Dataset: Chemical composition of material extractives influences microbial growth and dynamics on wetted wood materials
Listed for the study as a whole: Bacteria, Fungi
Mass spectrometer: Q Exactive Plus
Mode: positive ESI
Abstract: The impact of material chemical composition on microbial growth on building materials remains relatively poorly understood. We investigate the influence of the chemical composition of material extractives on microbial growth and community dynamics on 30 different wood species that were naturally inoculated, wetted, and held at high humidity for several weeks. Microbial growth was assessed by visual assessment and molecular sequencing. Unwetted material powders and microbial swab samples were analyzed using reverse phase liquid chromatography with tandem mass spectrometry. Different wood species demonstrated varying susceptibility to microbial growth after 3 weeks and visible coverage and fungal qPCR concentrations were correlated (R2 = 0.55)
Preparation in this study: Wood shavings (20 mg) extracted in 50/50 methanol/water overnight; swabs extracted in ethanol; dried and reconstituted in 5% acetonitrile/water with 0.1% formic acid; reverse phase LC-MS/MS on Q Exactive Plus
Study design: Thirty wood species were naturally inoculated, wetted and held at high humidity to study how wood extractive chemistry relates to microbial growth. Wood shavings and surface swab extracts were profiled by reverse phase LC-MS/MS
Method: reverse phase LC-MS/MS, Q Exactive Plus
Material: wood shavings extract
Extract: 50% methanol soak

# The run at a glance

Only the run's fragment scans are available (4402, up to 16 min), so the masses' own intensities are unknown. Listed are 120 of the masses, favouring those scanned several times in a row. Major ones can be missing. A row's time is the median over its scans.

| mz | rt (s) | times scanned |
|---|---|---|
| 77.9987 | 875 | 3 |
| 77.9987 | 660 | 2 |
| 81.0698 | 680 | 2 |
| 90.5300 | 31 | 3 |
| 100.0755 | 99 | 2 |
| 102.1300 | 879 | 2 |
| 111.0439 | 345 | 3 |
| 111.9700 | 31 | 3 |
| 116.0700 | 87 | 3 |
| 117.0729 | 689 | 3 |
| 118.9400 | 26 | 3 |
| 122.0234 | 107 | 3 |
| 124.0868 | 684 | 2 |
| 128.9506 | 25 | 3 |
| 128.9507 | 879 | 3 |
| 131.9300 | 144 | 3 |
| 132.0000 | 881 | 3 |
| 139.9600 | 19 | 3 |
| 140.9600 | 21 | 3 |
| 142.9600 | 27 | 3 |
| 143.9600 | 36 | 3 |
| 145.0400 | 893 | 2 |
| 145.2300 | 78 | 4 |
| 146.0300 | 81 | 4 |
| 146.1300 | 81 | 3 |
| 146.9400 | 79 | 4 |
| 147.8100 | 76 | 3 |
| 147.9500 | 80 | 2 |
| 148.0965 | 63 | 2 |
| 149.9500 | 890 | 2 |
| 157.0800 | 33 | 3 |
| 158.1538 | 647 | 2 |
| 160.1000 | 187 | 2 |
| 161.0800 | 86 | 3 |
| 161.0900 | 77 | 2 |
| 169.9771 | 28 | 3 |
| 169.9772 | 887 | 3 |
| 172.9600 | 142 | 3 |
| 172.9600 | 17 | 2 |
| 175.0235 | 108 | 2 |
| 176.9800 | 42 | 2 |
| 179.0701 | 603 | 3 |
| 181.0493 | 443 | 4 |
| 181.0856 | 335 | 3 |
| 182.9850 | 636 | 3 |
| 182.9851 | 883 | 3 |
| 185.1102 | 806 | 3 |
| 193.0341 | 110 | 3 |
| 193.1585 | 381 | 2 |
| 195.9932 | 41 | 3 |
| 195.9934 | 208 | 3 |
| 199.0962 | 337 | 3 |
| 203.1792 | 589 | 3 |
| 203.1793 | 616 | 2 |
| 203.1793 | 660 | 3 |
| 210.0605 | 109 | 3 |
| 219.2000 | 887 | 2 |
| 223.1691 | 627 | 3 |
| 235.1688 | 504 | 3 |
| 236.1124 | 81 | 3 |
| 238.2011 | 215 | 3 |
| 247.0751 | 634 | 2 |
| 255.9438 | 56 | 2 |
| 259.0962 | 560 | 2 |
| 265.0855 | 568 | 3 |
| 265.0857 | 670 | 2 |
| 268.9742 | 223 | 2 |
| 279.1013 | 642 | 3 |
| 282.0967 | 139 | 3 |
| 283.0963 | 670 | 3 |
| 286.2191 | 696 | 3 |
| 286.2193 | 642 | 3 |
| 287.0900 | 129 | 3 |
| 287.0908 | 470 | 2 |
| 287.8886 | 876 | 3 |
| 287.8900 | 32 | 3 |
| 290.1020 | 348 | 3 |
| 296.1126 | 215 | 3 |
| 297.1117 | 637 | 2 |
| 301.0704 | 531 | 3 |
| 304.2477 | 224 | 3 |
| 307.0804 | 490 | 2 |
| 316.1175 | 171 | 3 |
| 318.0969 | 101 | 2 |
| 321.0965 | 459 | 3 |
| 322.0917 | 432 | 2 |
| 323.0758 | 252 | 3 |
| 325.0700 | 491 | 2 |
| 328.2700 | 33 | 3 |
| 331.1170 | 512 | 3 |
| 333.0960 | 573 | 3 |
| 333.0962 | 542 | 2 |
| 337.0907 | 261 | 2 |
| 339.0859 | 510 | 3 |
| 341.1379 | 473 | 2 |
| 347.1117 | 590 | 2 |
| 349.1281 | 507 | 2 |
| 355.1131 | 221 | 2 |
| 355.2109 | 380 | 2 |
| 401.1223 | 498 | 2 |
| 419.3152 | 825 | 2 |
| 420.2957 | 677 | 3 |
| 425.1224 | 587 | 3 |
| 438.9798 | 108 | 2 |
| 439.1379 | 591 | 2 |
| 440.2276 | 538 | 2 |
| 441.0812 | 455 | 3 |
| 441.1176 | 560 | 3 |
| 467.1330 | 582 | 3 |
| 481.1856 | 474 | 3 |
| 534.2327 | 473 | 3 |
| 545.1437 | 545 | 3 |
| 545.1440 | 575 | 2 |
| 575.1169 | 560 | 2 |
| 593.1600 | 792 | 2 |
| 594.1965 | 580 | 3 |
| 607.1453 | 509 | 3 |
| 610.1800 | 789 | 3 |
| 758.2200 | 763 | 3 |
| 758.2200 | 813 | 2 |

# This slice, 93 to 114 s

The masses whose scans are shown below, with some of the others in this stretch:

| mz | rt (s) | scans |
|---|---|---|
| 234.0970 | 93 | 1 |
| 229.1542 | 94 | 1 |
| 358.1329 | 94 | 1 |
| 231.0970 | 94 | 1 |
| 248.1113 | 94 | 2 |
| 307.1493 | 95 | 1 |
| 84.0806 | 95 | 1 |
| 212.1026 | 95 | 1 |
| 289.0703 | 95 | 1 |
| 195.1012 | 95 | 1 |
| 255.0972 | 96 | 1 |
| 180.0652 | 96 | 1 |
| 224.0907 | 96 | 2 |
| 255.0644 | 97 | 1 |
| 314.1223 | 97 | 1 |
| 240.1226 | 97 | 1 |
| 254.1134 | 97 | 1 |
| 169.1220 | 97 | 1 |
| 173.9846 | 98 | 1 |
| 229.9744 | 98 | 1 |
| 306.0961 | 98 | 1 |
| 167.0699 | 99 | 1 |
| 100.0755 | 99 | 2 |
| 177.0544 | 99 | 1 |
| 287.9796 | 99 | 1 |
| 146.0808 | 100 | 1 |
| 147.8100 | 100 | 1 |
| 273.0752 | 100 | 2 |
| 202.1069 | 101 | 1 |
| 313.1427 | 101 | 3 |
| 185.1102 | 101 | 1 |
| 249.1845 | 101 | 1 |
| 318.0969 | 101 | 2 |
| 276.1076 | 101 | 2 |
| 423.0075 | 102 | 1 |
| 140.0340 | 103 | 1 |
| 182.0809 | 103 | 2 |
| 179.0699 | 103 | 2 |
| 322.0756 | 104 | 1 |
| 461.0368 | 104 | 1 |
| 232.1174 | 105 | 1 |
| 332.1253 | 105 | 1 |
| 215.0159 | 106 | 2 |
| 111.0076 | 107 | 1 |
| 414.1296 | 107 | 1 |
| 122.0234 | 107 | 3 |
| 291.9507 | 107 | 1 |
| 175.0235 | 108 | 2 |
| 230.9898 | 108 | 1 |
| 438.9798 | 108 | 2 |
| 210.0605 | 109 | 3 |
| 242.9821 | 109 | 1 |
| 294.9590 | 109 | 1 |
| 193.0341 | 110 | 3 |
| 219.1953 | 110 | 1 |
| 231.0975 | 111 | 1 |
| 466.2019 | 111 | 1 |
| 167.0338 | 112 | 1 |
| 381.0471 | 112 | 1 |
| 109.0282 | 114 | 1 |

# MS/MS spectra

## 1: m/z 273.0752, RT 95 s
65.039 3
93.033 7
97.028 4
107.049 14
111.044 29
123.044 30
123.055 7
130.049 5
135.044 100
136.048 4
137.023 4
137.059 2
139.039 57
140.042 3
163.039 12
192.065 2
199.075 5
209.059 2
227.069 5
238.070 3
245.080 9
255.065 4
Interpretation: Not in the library, but it fragments like Dihydrodaidzein (O=C1c2ccc(O)cc2OCC1c1ccc(O)cc1) offset by +15.9949 = +O. 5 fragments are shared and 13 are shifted. Likely C15H12O5, observed as [M+H]+. Probably an extra oxygen (hydroxylated or oxidized form); the site is not known. The link is tentative.
Assigned peaks: 93.033 C6H5O+ | 97.028 C5H5O2+ | 107.049 C7H7O+ | 111.044 C6H7O2+ | 123.044 C7H7O2+ | 135.044 C8H7O2+ | 137.023 C7H5O3+ | 137.059 C8H9O2+ | 139.039 C7H7O3+ | 163.039 C9H7O3+ | 199.075 C13H11O2+ (C2H2O3 lost) | 209.059 C14H9O2+ (CH2O2 + H2O lost) | 227.069 C14H11O3+ (CH2O2 lost) | 245.080 C14H13O4+ (CO lost) | 255.065 C15H11O4+ (H2O lost)

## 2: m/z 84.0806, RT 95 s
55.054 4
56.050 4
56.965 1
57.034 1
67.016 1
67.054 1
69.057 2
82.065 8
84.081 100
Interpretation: Composition C5H10N+; not identified further.

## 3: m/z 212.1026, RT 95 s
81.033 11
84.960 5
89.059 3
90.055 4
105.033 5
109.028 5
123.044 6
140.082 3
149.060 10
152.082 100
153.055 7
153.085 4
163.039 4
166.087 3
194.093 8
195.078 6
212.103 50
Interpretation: Ion C9H14N3O3+, likely [M+H]+ of C9H13N3O3; structure open. (p = 0.95). Likely class: Carboxylic acids and derivatives.
Chance of each structure for C9H13N3O3 [M+H]+: 0.17 3-[(4-methoxy-6-methylpyrimidin-2-yl)amino]propanoic acid, COc1cc(C)nc(NCCC(=O)O)n1 | 0.04 3-[(6-methoxy-5-methylpyrimidin-4-yl)amino]propanoic acid, COc1ncnc(NCCC(=O)O)c1C | 0.79 not listed
Assigned peaks: 81.033 C5H5O+ | 90.055 C3H8NO2+ | 105.033 C7H5O+ | 109.028 C6H5O2+ | 123.044 C7H7O2+ (C2H7N3O lost) | 152.082 C7H10N3O+ (C2H4O2 lost) | 153.055 C8H9O3+ (CH5N3 lost) | 194.093 C9H12N3O2+ (H2O lost) | 212.103 C9H14N3O3+ (precursor)

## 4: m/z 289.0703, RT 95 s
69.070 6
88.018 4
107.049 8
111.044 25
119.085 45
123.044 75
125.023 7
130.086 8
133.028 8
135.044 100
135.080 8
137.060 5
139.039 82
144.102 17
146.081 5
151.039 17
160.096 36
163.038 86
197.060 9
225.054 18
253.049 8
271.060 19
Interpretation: Ion C15H13O6+, likely [M+H]+ of C15H12O6; structure open. (p = 0.95).
Chance of each structure for C15H12O6 [M+H]+: 0.06 O=C1c2cc(O)c(O)cc2OCC1c1ccc(O)c(O)c1 (in silico) | 0.05 O=C1c2ccc(O)cc2OCC1c1cc(O)c(O)c(O)c1 | 0.03 O=C1c2cc(O)cc(O)c2OCC1c1ccc(O)c(O)c1 | 0.86 not listed
Assigned peaks: 107.049 C7H7O+ | 111.044 C6H7O2+ | 123.044 C7H7O2+ | 125.023 C6H5O3+ | 133.028 C8H5O2+ | 135.044 C8H7O2+ | 137.060 C8H9O2+ | 139.039 C7H7O3+ | 151.039 C8H7O3+ | 163.038 C9H7O3+ | 197.060 C13H9O2+ (C2H4O4 lost) | 225.054 C14H9O3+ (CH2O2 + H2O lost) | 253.049 C15H9O4+ (2 H2O lost) | 271.060 C15H11O5+ (H2O lost)

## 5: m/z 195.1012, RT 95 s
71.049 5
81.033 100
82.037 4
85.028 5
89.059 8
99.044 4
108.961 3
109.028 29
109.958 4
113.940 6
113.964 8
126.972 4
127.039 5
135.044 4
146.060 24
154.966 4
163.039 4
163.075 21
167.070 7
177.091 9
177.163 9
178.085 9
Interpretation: Ion C11H15O3+, likely [M+H]+ of C11H14O3; structure open. (p = 0.80).
Assigned peaks: 71.049 C4H7O+ | 81.033 C5H5O+ | 85.028 C4H5O2+ | 109.028 C6H5O2+ (C5H10O lost) | 127.039 C6H7O3+ (C5H8 lost) | 135.044 C8H7O2+ (C3H8O lost) | 163.075 C10H11O2+ (CH4O lost) | 167.070 C9H11O3+ (C2H4 lost) | 177.091 C11H13O2+ (H2O lost)

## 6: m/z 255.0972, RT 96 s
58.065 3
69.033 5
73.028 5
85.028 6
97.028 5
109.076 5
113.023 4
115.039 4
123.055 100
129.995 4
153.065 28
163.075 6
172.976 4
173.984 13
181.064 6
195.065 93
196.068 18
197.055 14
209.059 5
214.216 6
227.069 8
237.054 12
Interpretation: Composition C11H15N2O5+; not identified further. (p = 0.98).
Assigned peaks: 69.033 C4H5O+ | 73.028 C3H5O2+ | 85.028 C4H5O2+ | 97.028 C5H5O2+ | 109.076 C6H9N2+ | 115.039 C5H7O3+ | 123.055 C6H7N2O+ | 153.065 C7H9N2O2+ | 163.075 C10H11O2+ (CH4N2O3 lost) | 195.065 C10H11O4+ (CH4N2O lost) | 197.055 C8H9N2O4+ (C3H6O lost)

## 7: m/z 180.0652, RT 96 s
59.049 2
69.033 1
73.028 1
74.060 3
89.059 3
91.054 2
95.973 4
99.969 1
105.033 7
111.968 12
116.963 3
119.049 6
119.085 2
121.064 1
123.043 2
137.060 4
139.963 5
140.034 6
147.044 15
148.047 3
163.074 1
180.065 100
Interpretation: Ion C9H10NO3+, likely [M+H]+ of C9H9NO3; structure open.

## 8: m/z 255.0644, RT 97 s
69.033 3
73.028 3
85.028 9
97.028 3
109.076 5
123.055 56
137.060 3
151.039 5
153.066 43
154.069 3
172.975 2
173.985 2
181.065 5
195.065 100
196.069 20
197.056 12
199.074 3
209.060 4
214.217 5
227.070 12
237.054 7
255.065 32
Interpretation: Composition C15H11O4+; not identified further.

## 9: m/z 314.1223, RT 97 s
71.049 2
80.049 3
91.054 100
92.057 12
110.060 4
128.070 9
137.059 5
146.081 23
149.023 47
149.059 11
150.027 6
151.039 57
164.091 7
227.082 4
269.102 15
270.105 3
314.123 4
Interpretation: Ion C14H20NO7+, likely [M+H]+ of C14H19NO7; structure open. This scan alone may not settle the call. (p = 0.79).
Assigned peaks: 91.054 C7H7+ | 128.070 C6H10NO2+ | 137.059 C8H9O2+ | 146.081 C6H12NO3+ | 149.023 C8H5O3+ | 149.059 C9H9O2+ | 151.039 C8H7O3+ | 164.091 C6H14NO4+ | 269.102 C13H17O6+ (CH3NO lost) | 314.123 C14H20NO7+ (precursor)

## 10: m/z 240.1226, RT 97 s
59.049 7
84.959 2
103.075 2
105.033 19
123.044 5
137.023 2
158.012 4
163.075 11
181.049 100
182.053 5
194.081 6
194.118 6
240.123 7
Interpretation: Composition C12H18NO4+; not identified further. (p = 0.97). Likely class: Carboxylic acids and derivatives. This scan alone may not settle the call.
Chance of each structure for C12H17NO4 [M]+: 0.36 3-(3,4-dihydroxyphenyl)-2-(trimethylazaniumyl)propanoate, C[N+](C)(C)C(Cc1ccc(O)c(O)c1)C(=O)[O-] | 0.64 not listed
Assigned peaks: 59.049 C3H7O+ | 105.033 C7H5O+ | 123.044 C7H7O2+ | 163.075 C10H11O2+ (C2H7NO2 lost) | 181.049 C9H9O4+ (C3H9N lost) | 194.081 C10H12NO3+ (C2H6O lost) | 194.118 C11H16NO2+ (CH2O2 lost) | 240.123 C12H18NO4+ (precursor)

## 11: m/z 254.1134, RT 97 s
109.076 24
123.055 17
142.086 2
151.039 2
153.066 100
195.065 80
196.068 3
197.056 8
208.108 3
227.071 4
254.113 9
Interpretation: Composition C11H16N3O4+; not identified further. (p = 0.90).
Assigned peaks: 109.076 C6H9N2+ | 123.055 C6H7N2O+ | 153.066 C7H9N2O2+ | 195.065 C10H11O4+ (CH5N3 lost) | 197.056 C8H9N2O4+ (C3H7N lost) | 254.113 C11H16N3O4+ (precursor)

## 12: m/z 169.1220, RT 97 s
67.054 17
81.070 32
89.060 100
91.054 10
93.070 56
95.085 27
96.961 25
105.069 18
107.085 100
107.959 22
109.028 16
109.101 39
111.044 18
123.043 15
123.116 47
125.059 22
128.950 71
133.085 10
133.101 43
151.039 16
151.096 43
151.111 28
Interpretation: Ion C10H17O2+, likely [M+H]+ of C10H16O2; structure open. (p = 0.91).
Assigned peaks: 67.054 C5H7+ | 81.070 C6H9+ (C4H8O2 lost) | 91.054 C7H7+ | 93.070 C7H9+ (C3H8O2 lost) | 95.085 C7H11+ (C3H6O2 lost) | 105.069 C8H9+ | 107.085 C8H11+ (C2H6O2 lost) | 109.101 C8H13+ (C2H4O2 lost) | 111.044 C6H7O2+ (C4H10 lost) | 123.116 C9H15+ (CH2O2 lost) | 125.059 C7H9O2+ (C3H8 lost) | 133.101 C10H13+ (2 H2O lost) | 151.111 C10H15O+ (H2O lost)

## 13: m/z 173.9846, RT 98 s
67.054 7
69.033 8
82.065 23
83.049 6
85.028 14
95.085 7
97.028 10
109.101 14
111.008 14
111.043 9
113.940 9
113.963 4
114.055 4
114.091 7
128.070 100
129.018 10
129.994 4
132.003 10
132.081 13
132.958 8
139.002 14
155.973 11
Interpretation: Probably not a sample metabolite as such: iron adduct ion, FeC4H8NO3+. This scan alone may not settle the call. (p = 0.91)

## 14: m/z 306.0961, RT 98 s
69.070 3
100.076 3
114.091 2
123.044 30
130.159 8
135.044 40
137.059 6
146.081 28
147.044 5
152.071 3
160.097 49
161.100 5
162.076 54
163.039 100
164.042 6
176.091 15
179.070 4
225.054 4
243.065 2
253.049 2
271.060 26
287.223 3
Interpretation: Tentative composition C15H16NO6+. This scan alone may not settle the call. (p = 0.71).
Assigned peaks: 123.044 C7H7O2+ | 135.044 C8H7O2+ | 137.059 C8H9O2+ | 147.044 C9H7O2+ | 163.039 C9H7O3+ | 179.070 C10H11O3+ | 225.054 C14H9O3+ | 271.060 C15H11O5+ (H2O + NH3 lost)

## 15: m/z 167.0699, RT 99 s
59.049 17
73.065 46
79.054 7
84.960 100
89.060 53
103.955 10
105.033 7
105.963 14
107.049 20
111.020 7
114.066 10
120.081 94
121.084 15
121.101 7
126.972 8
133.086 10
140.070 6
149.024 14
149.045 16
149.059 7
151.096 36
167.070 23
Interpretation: Losses from the precursor: C2H4O2 to 107.049. Small ions: 114.066 C4H8N3O+, 107.049 C7H7O+, 89.060 C4H9O2+, 79.054 C6H7+, 73.065 C4H9O+, 59.049 C3H7O+.

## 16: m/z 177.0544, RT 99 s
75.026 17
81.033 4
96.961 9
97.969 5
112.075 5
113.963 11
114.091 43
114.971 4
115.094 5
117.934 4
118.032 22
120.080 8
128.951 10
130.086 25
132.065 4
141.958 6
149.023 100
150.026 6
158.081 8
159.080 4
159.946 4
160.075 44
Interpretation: [M+H-H2O]+ of C10H10O4; probably Monoethyl phthalate, CCOC(=O)c1ccccc1C(=O)O or a near isomer.

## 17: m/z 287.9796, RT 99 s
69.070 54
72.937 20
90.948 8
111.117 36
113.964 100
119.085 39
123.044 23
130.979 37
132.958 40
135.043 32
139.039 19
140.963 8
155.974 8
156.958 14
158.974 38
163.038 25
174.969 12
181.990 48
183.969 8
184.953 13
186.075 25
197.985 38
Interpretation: Reads as inorganic or metal-containing ion. (p = 0.80)

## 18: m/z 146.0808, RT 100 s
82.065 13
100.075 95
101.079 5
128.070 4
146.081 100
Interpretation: Ion C6H12NO3+, likely [M+H]+ of C6H11NO3; structure open. (p = 0.99). Likely class: Carboxylic acids and derivatives.
Chance of each structure for C6H11NO3 [M+H]+: 0.20 CN1CC(O)CC1C(=O)O | 0.09 O=C(O)C1CCC(O)CN1 | 0.71 not listed
Assigned peaks: 82.065 C5H8N+ (CH2O2 + H2O lost) | 100.075 C5H10NO+ (CH2O2 lost) | 146.081 C6H12NO3+ (precursor)

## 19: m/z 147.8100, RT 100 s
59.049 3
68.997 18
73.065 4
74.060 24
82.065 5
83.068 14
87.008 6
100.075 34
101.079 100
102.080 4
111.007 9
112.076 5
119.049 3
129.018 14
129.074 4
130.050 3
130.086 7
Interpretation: No annotation.

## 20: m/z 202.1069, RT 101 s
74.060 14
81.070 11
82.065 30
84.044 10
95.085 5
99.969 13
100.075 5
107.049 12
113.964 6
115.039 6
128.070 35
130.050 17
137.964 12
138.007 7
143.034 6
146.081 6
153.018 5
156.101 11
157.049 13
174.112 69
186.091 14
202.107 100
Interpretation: Composition C9H16NO4+; not identified further. (p = 0.99). Likely class: Carboxylic acids and derivatives.
Assigned peaks: 74.060 C3H8NO+ | 81.070 C6H9+ | 82.065 C5H8N+ | 84.044 C4H6NO+ | 95.085 C7H11+ | 100.075 C5H10NO+ | 107.049 C7H7O+ | 115.039 C5H7O3+ (C4H9NO lost) | 128.070 C6H10NO2+ (C3H6O2 lost) | 130.050 C5H8NO3+ (C4H8O lost) | 143.034 C6H7O4+ (C3H9N lost) | 146.081 C6H12NO3+ (C3H4O lost) | 156.101 C8H14NO2+ (CH2O2 lost) | 157.049 C7H9O4+ (C2H7N lost) | 174.112 C8H16NO3+ (CO lost) | 202.107 C9H16NO4+ (precursor)

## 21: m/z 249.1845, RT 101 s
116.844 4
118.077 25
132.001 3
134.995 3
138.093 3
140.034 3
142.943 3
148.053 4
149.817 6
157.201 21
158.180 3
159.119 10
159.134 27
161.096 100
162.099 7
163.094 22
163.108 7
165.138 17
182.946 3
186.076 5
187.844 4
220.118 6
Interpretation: Ion C16H25O2+, likely [M+H]+ of C16H24O2; structure open. (p = 0.79).
Assigned peaks: 118.077 C9H10+• | 161.096 C11H13O+ (C5H12O lost)

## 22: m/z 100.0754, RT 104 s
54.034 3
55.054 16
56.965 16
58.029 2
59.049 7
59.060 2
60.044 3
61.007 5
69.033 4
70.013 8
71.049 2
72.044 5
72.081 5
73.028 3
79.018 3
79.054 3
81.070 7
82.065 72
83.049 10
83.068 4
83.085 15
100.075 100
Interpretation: Ion C5H10NO+, likely [M+H]+ of C5H9NO; structure open. (p = 0.93).
Assigned peaks: 54.034 C3H4N+ (C2H6O lost) | 55.054 C4H7+ (CH3NO lost) | 59.049 C3H7O+ (C2H3N lost) | 69.033 C4H5O+ (CH5N lost) | 72.044 C3H6NO+ (C2H4 lost) | 72.081 C4H10N+ (CO lost) | 82.065 C5H8N+ (H2O lost) | 83.049 C5H7O+ (NH3 lost) | 100.075 C5H10NO+ (precursor)

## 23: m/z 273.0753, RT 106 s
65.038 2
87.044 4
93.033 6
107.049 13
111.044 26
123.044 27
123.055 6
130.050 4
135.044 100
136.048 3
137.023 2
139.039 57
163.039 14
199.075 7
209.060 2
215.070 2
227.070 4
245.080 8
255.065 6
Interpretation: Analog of Dihydrodaidzein (O=C1c2ccc(O)cc2OCC1c1ccc(O)cc1); mass difference +15.9949, +O. (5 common, 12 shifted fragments) Ion C15H13O5+, neutral C15H12O5. Suggests an extra oxygen (hydroxylated or oxidized form). The link is tentative.
Assigned peaks: 93.033 C6H5O+ | 107.049 C7H7O+ | 111.044 C6H7O2+ | 123.044 C7H7O2+ | 135.044 C8H7O2+ | 137.023 C7H5O3+ | 139.039 C7H7O3+ | 163.039 C9H7O3+ | 199.075 C13H11O2+ (C2H2O3 lost) | 209.060 C14H9O2+ (CH2O2 + H2O lost) | 215.070 C13H11O3+ (C2H2O2 lost) | 227.070 C14H11O3+ (CH2O2 lost) | 245.080 C14H13O4+ (CO lost) | 255.065 C15H11O4+ (H2O lost)

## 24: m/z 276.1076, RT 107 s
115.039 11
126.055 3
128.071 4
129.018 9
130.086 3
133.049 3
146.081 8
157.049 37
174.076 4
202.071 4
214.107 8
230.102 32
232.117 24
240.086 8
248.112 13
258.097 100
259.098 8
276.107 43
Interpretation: Composition C11H18NO7+; not identified further. (p = 0.99). Likely class: Carboxylic acids and derivatives.
Assigned peaks: 115.039 C5H7O3+ | 129.018 C5H5O4+ | 146.081 C6H12NO3+ | 157.049 C7H9O4+ | 202.071 C8H12NO5+ (C3H6O2 lost) | 214.107 C10H16NO4+ (CH2O3 lost) | 230.102 C10H16NO5+ (CH2O2 lost) | 232.117 C10H18NO5+ (CO2 lost) | 240.086 C11H14NO5+ (2 H2O lost) | 248.112 C10H18NO6+ (CO lost) | 258.097 C11H16NO6+ (H2O lost) | 276.107 C11H18NO7+ (precursor)

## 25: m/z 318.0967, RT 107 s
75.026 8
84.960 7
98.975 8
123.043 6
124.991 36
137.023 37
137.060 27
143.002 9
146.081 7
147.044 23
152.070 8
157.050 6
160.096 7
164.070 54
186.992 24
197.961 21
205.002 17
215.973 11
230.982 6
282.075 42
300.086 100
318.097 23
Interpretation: Tentative composition C16H16NO6+. (p = 0.86).
Assigned peaks: 123.043 C7H7O2+ | 137.023 C7H5O3+ | 137.060 C8H9O2+ | 147.044 C9H7O2+ | 152.070 C8H10NO2+ | 157.050 C7H9O4+ | 164.070 C9H10NO2+ | 282.075 C16H12NO4+ (2 H2O lost) | 300.086 C16H14NO5+ (H2O lost) | 318.097 C16H16NO6+ (precursor)

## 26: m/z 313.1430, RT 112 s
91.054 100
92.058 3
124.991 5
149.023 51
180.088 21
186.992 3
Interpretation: [M+H]+ of C19H20O4: Benzyl butyl phthalate, CCCCOC(=O)c1ccccc1C(=O)OCc1ccccc1, or an isomer much like it. (p = 0.96). Likely class: Benzene and substituted derivatives.
Chance of each structure for C19H20O4 [M+H]+: 0.47 Benzyl butyl phthalate, CCCCOC(=O)c1ccccc1C(=O)OCc1ccccc1 | 0.53 not listed
Assigned peaks: 91.054 C7H7+ | 149.023 C8H5O3+

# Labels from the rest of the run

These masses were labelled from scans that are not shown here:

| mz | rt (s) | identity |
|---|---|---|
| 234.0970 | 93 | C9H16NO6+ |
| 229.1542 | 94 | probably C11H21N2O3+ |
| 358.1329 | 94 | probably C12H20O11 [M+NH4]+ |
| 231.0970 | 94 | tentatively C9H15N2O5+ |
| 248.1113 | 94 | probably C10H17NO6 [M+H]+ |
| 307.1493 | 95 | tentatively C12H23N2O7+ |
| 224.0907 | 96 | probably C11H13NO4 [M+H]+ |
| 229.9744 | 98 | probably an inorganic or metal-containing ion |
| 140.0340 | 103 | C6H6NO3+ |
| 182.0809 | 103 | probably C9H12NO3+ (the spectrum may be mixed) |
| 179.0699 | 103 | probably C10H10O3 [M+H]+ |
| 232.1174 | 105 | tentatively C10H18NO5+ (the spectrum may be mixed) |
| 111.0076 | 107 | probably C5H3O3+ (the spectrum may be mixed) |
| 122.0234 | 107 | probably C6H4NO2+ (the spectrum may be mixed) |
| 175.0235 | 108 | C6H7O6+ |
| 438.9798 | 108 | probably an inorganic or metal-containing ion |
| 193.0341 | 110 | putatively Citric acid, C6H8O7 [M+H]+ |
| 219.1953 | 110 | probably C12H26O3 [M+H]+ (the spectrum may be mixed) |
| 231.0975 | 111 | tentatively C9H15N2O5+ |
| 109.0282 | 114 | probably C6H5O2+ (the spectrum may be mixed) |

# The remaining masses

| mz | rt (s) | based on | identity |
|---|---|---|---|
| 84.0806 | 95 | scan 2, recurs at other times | probably C5H10N+ (perhaps background, or a peak's tail) |
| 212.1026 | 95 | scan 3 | probably C9H13N3O3 [M+H]+ |
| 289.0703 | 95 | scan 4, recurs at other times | probably C15H12O6 [M+H]+ (perhaps background, or a peak's tail) |
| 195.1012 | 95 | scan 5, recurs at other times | probably C11H14O3 [M+H]+ (perhaps background, or a peak's tail) |
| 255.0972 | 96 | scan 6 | C11H15N2O5+ |
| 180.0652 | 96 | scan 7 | probably C9H9NO3 [M+H]+ |
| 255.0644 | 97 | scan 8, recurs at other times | probably C15H11O4+ (perhaps background, or a peak's tail) |
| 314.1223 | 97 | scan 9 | probably C14H19NO7 [M+H]+ |
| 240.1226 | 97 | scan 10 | probably C12H18NO4+ |
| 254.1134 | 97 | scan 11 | C11H16N3O4+ |
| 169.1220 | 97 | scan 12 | probably C10H16O2 [M+H]+ |
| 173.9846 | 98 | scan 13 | probably an iron adduct ion |
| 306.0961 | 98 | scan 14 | tentatively C15H16NO6+ |
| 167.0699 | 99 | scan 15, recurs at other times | unlabelled (perhaps background, or a peak's tail) |
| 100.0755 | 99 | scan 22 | probably C5H9NO [M+H]+ |
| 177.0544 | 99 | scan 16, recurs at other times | likely Monoethyl phthalate or an isomer, C10H10O4 [M+H-H2O]+, usually a lab contaminant (perhaps background, or a peak's tail) |
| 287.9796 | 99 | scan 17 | probably an inorganic or metal-containing ion |
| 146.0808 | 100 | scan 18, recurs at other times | probably C6H11NO3 [M+H]+ (perhaps background, or a peak's tail) |
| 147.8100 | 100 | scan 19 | unlabelled |
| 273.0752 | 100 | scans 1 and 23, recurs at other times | probably C15H12O5 [M+H]+ (perhaps background, or a peak's tail) |
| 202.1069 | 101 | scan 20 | C9H16NO4+ |
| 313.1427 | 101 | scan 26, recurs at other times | Benzyl butyl phthalate or an isomer, C19H20O4 [M+H]+, usually a lab contaminant (perhaps background, or a peak's tail) |
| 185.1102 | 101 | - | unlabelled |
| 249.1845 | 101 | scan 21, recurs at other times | probably C16H24O2 [M+H]+ (perhaps background, or a peak's tail) |
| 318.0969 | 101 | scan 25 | tentatively C16H16NO6+ |
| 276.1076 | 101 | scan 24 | C11H18NO7+ |
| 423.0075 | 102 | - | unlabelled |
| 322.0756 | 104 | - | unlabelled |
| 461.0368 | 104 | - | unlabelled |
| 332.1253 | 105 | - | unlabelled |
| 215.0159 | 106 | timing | probably [M+Na]+ of the molecule that gives 193.0341 (putatively Citric acid) |
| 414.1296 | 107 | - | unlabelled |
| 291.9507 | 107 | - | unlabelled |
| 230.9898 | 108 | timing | probably [M+K]+ of the molecule that gives 193.0341 (putatively Citric acid) |
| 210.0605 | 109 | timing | probably [M+NH4]+ of the molecule that gives 193.0341 (putatively Citric acid) |
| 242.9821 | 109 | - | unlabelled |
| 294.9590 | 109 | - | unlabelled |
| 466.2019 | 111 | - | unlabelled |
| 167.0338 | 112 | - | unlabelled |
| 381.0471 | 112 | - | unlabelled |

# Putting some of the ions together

- At 110 s, 4 masses probably come from one molecule, putatively Citric acid (C6H8O7): 193.0341 [M+H]+, 215.0159 [M+Na]+, 210.0605 [M+NH4]+ and 230.9898 [M+K]+.